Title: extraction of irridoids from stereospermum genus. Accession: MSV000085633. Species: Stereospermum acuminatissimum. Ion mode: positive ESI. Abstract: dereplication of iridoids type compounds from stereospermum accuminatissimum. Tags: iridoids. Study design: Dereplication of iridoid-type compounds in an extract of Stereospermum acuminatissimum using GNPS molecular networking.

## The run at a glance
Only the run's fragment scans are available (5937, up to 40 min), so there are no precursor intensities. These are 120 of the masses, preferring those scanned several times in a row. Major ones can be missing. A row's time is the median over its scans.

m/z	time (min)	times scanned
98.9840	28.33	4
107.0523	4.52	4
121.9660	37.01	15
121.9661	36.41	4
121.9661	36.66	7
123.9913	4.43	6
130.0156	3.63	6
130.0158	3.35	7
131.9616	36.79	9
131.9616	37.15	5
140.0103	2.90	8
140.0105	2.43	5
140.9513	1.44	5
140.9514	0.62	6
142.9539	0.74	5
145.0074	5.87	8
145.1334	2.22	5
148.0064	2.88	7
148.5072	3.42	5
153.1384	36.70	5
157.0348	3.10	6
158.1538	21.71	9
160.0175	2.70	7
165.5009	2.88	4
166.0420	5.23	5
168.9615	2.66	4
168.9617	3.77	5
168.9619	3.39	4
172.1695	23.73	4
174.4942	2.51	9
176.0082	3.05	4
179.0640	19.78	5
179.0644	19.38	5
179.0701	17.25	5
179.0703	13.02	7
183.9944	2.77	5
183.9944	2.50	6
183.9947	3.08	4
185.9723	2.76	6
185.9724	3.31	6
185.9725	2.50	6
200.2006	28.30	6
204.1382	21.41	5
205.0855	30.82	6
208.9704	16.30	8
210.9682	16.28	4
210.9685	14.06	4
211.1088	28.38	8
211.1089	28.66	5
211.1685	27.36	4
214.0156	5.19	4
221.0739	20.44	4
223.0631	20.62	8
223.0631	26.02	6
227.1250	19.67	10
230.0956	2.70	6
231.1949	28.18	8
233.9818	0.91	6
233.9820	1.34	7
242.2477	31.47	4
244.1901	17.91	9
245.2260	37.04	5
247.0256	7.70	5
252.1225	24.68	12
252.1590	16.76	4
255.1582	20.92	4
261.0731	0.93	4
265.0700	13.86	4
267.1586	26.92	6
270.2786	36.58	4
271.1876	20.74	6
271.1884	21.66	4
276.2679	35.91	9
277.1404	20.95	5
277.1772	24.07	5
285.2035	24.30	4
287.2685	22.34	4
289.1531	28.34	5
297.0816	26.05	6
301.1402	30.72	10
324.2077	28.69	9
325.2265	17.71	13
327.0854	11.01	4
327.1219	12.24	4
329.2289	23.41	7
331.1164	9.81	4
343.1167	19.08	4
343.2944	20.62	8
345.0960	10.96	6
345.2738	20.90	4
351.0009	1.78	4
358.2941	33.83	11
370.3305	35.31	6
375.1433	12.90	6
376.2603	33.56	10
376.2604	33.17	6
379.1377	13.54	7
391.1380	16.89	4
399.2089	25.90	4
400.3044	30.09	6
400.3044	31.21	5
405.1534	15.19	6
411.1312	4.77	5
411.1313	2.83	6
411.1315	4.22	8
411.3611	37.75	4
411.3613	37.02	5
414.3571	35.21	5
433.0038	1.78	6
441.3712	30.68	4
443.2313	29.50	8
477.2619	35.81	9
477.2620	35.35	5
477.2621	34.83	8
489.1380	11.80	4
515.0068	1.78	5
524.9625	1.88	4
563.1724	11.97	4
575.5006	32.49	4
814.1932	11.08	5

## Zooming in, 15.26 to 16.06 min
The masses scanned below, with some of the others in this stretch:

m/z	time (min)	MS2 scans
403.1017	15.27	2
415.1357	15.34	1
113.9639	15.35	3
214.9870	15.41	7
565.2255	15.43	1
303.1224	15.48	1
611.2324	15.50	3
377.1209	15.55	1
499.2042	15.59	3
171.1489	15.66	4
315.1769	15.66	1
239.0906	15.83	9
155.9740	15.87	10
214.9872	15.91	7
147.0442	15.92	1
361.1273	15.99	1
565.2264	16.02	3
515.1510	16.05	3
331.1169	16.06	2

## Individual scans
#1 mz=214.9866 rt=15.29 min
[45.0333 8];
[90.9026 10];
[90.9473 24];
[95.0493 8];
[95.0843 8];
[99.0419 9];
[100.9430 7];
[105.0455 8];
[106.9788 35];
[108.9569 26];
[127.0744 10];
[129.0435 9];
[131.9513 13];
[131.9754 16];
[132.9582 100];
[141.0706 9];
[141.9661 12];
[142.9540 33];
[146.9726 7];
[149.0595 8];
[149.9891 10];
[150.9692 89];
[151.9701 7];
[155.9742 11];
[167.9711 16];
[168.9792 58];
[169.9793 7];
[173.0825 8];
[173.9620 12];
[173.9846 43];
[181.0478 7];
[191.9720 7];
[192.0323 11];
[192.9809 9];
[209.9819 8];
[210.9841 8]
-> Likely inorganic or metal-containing ion.

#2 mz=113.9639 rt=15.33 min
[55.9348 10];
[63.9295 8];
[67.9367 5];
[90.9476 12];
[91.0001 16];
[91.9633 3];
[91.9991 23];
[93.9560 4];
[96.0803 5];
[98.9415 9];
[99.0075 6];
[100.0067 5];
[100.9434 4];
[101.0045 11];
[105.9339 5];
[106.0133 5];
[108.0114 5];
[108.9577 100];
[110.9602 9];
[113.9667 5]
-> Likely inorganic or metal-containing ion.

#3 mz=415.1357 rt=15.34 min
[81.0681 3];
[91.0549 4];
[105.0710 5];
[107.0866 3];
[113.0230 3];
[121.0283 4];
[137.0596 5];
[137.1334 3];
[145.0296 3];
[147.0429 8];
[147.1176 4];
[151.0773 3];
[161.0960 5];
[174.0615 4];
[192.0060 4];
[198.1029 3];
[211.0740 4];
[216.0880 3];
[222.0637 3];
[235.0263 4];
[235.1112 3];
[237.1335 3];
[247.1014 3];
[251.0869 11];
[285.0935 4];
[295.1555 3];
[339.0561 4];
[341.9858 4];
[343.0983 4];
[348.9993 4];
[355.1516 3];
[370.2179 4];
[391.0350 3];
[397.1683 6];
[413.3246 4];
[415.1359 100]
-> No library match. Formula: undetermined. Small ions: 113.0230 C5H5O3+.

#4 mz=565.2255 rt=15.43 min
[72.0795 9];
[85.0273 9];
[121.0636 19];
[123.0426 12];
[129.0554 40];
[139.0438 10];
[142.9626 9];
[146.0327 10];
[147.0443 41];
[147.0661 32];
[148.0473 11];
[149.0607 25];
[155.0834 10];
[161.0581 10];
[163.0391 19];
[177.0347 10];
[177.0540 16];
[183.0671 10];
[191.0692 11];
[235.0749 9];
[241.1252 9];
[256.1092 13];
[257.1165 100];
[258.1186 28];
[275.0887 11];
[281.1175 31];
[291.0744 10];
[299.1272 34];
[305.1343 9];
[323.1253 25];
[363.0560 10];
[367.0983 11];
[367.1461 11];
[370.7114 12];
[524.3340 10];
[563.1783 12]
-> Composition C28H37O12+; not identified further.
Assigned peaks:
- 129.0554 C6H9O3+
- 147.0443 C9H7O2+
- 147.0661 C6H11O4+
- 149.0607 C9H9O2+
- 163.0391 C9H7O3+
- 177.0540 C10H9O3+
- 235.0749 C16H11O2+
- 256.1092 C16H16O3+•
- 257.1165 C16H17O3+
- 281.1175 C18H17O3+
- 299.1272 C18H19O4+
- 363.0560 C13H15O12+
Possible structures for C28H36O12 [M+H]+ (probability):
- COc1ccc(C=Cc2cc(OC)cc(OC3OC(COC4OC(C)C(O)C(O)C4O)C(O)C(O)C3O)c2)cc1 (0.15)
- COc1cc(C=Cc2ccc(OC3OC(COC4OC(C)C(O)C(O)C4O)C(O)C(O)C3O)cc2)cc(OC)c1 (0.11)
- something else (0.74)

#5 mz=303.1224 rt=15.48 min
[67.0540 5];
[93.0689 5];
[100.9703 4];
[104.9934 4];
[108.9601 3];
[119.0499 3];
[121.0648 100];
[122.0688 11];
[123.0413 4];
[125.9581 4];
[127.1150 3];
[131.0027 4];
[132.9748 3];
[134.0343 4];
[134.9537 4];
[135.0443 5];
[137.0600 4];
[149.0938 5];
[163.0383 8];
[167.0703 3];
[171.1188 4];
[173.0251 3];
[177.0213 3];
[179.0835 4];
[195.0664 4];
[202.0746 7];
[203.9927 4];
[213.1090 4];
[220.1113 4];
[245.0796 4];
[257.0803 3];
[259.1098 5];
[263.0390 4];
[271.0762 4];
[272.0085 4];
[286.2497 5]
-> Likely formula C17H18O5 ([M+H]+, ion C17H19O5+).
Assigned peaks:
- 67.0540 C5H7+
- 121.0648 C8H9O+
- 135.0443 C8H7O2+
- 163.0383 C9H7O3+

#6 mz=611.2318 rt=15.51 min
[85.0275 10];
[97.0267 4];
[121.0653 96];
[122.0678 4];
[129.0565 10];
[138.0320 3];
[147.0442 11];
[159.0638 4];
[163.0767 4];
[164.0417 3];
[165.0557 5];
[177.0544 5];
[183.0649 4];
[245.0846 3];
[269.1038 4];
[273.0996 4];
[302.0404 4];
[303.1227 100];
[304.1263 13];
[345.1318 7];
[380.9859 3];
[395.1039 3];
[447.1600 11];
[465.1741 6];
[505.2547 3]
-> Composition C29H39O14+; not identified further.
Assigned peaks:
- 85.0275 C4H5O2+
- 121.0653 C8H9O+
- 147.0442 C9H7O2+
- 177.0544 C10H9O3+
- 303.1227 C17H19O5+
- 465.1741 C23H29O10+

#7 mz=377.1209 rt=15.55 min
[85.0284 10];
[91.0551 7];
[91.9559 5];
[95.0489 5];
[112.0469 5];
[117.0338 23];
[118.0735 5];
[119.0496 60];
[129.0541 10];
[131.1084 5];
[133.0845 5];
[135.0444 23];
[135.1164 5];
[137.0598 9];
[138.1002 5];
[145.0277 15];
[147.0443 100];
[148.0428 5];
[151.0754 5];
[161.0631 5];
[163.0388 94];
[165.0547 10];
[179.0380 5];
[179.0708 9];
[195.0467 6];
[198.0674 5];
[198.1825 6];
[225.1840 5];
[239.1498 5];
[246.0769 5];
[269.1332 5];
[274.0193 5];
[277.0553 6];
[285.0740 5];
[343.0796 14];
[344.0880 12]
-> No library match. Formula: undetermined. Small ions: 137.0598 C8H9O2+, 95.0489 C6H7O+, 85.0284 C4H5O2+.

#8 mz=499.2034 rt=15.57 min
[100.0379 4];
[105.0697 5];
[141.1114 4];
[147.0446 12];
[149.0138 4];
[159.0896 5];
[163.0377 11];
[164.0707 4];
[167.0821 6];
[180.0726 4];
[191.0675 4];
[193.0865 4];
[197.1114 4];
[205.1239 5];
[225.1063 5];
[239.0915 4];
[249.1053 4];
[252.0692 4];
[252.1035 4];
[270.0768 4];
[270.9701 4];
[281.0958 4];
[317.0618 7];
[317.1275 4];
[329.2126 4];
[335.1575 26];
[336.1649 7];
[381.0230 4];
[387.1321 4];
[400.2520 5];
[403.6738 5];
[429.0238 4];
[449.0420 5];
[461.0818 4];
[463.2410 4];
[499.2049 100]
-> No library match. Formula: undetermined. Small ions: 167.0821 C8H11N2O2+, 105.0697 C8H9+.

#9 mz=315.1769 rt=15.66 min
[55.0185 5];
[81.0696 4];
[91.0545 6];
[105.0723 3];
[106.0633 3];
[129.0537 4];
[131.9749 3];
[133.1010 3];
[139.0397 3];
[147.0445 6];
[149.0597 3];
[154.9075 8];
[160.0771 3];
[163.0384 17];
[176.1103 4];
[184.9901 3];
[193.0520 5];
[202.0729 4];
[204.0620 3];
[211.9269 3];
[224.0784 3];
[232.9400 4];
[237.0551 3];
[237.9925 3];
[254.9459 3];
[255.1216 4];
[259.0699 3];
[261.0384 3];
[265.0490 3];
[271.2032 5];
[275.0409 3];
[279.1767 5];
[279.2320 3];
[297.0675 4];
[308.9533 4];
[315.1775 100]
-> Best ion formula, uncertain: C14H28NaO6+.

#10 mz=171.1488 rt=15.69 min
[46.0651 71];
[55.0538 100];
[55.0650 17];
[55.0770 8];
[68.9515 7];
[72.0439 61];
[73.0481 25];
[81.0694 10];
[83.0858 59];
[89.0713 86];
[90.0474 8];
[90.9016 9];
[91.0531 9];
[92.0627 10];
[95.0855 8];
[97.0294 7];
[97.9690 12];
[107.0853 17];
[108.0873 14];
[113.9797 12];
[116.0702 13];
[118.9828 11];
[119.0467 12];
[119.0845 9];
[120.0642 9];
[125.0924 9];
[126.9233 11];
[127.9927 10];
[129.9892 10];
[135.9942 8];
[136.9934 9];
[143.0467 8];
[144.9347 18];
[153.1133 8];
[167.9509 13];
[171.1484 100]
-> Likely formula C9H18N2O ([M+H]+, ion C9H19N2O+).
Assigned peaks:
- 46.0651 C2H8N+
- 55.0538 C4H7+
- 72.0439 C3H6NO+
- 81.0694 C6H9+
- 83.0858 C6H11+
- 89.0713 C3H9N2O+
- 92.0627 C7H8+•
- 95.0855 C7H11+
- 107.0853 C8H11+
- 171.1484 C9H19N2O+ precursor
Possible structures for C9H18N2O [M+H]+ (probability):
- 3-Cyclohexyl-1,1-dimethylurea, CN(C)C(=O)NC1CCCCC1 (0.13)
- 1-Cyclohexyl-3-ethylurea, CCNC(=O)NC1CCCCC1 (0.09)
- something else (0.78)

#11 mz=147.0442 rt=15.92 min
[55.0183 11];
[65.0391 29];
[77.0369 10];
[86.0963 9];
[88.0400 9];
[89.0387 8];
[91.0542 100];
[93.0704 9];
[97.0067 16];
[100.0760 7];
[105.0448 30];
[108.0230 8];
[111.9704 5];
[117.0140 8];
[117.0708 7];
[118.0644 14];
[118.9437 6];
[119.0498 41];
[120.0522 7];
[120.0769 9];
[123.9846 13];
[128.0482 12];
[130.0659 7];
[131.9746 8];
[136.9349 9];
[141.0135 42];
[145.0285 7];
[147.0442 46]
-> Best ion formula, uncertain: C9H7O2+. May be an in-source fragment.
Assigned peaks:
- 55.0183 C3H3O+
- 65.0391 C5H5+
- 89.0387 C7H5+
- 91.0542 C7H7+
- 119.0498 C8H7O+
- 147.0442 C9H7O2+ precursor

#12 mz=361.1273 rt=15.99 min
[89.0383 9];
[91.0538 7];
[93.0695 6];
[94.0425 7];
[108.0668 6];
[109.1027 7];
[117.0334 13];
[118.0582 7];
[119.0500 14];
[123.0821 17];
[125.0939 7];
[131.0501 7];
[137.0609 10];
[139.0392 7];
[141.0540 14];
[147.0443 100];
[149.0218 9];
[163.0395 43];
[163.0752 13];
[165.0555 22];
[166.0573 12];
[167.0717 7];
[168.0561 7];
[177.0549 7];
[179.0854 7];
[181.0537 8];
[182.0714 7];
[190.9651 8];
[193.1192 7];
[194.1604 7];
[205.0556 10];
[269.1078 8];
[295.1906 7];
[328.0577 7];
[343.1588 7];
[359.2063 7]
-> Likely formula C19H20O7 ([M+H]+, ion C19H21O7+).
Assigned peaks:
- 89.0383 C7H5+
- 91.0538 C7H7+
- 93.0695 C7H9+
- 117.0334 C8H5O+
- 119.0500 C8H7O+
- 131.0501 C9H7O+
- 139.0392 C7H7O3+
- 141.0540 C7H9O3+
- 147.0443 C9H7O2+
- 163.0395 C9H7O3+
- 163.0752 C10H11O2+
- 165.0555 C9H9O3+
- 177.0549 C10H9O3+
- 179.0854 C14H11+
Possible structures for C19H20O7 [M+H]+ (probability):
- Luzonial B, C=C(C=O)C1CC(OC(=O)C=Cc2ccc(O)cc2)C2(O)COC(O)C12 (0.20)
- something else (0.80)

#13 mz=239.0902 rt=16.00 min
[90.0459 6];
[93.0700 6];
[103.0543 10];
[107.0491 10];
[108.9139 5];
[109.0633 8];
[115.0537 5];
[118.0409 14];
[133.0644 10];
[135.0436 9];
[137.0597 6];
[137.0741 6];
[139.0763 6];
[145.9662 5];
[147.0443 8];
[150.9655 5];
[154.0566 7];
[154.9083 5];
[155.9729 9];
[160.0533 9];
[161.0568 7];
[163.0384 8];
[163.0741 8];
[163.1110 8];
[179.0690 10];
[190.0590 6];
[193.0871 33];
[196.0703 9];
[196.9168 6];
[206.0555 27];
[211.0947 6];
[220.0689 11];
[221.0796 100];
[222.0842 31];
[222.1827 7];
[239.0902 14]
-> Composition C12H15O5+; not identified further.

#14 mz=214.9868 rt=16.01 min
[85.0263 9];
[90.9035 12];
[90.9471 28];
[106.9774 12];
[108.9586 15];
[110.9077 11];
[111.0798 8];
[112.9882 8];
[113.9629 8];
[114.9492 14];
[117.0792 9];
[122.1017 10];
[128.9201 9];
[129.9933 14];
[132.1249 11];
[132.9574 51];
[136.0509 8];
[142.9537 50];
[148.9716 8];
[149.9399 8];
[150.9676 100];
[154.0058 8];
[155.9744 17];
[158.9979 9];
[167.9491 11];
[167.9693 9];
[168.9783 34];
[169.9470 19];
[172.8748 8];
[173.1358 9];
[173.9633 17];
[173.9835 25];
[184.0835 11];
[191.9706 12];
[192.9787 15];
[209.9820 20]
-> Likely inorganic or metal-containing ion.

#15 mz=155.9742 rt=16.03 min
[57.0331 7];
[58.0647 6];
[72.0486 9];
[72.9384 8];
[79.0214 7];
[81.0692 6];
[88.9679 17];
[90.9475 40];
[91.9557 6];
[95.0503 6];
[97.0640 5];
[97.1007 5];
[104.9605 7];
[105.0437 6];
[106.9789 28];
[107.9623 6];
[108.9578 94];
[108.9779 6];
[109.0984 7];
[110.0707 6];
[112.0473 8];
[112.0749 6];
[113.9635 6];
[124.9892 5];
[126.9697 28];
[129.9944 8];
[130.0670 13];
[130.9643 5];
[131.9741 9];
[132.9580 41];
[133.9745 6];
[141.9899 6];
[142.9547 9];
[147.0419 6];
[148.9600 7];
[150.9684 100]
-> Likely inorganic or metal-containing ion.

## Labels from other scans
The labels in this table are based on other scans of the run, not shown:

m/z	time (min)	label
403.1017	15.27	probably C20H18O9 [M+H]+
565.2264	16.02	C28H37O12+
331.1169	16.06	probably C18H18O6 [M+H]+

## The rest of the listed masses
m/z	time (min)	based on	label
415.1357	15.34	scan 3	unknown
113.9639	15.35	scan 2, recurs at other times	probably an inorganic or metal-containing ion (perhaps background, or a peak's tail)
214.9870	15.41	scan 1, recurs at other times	probably an inorganic or metal-containing ion (perhaps background, or a peak's tail)
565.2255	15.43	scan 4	C28H37O12+
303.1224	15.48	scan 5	probably C17H18O5 [M+H]+
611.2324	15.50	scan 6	C29H39O14+
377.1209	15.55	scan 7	unknown
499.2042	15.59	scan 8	unknown
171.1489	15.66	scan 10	probably C9H18N2O [M+H]+
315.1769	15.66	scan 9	tentatively C14H28NaO6+
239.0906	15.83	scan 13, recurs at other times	probably C12H15O5+ (perhaps background, or a peak's tail)
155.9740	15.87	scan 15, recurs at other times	probably an inorganic or metal-containing ion (perhaps background, or a peak's tail)
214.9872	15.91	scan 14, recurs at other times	probably an inorganic or metal-containing ion (perhaps background, or a peak's tail)
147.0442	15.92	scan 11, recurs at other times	tentatively C9H7O2+ (perhaps background, or a peak's tail)
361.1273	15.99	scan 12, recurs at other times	probably C19H20O7 [M+H]+ (perhaps background, or a peak's tail)
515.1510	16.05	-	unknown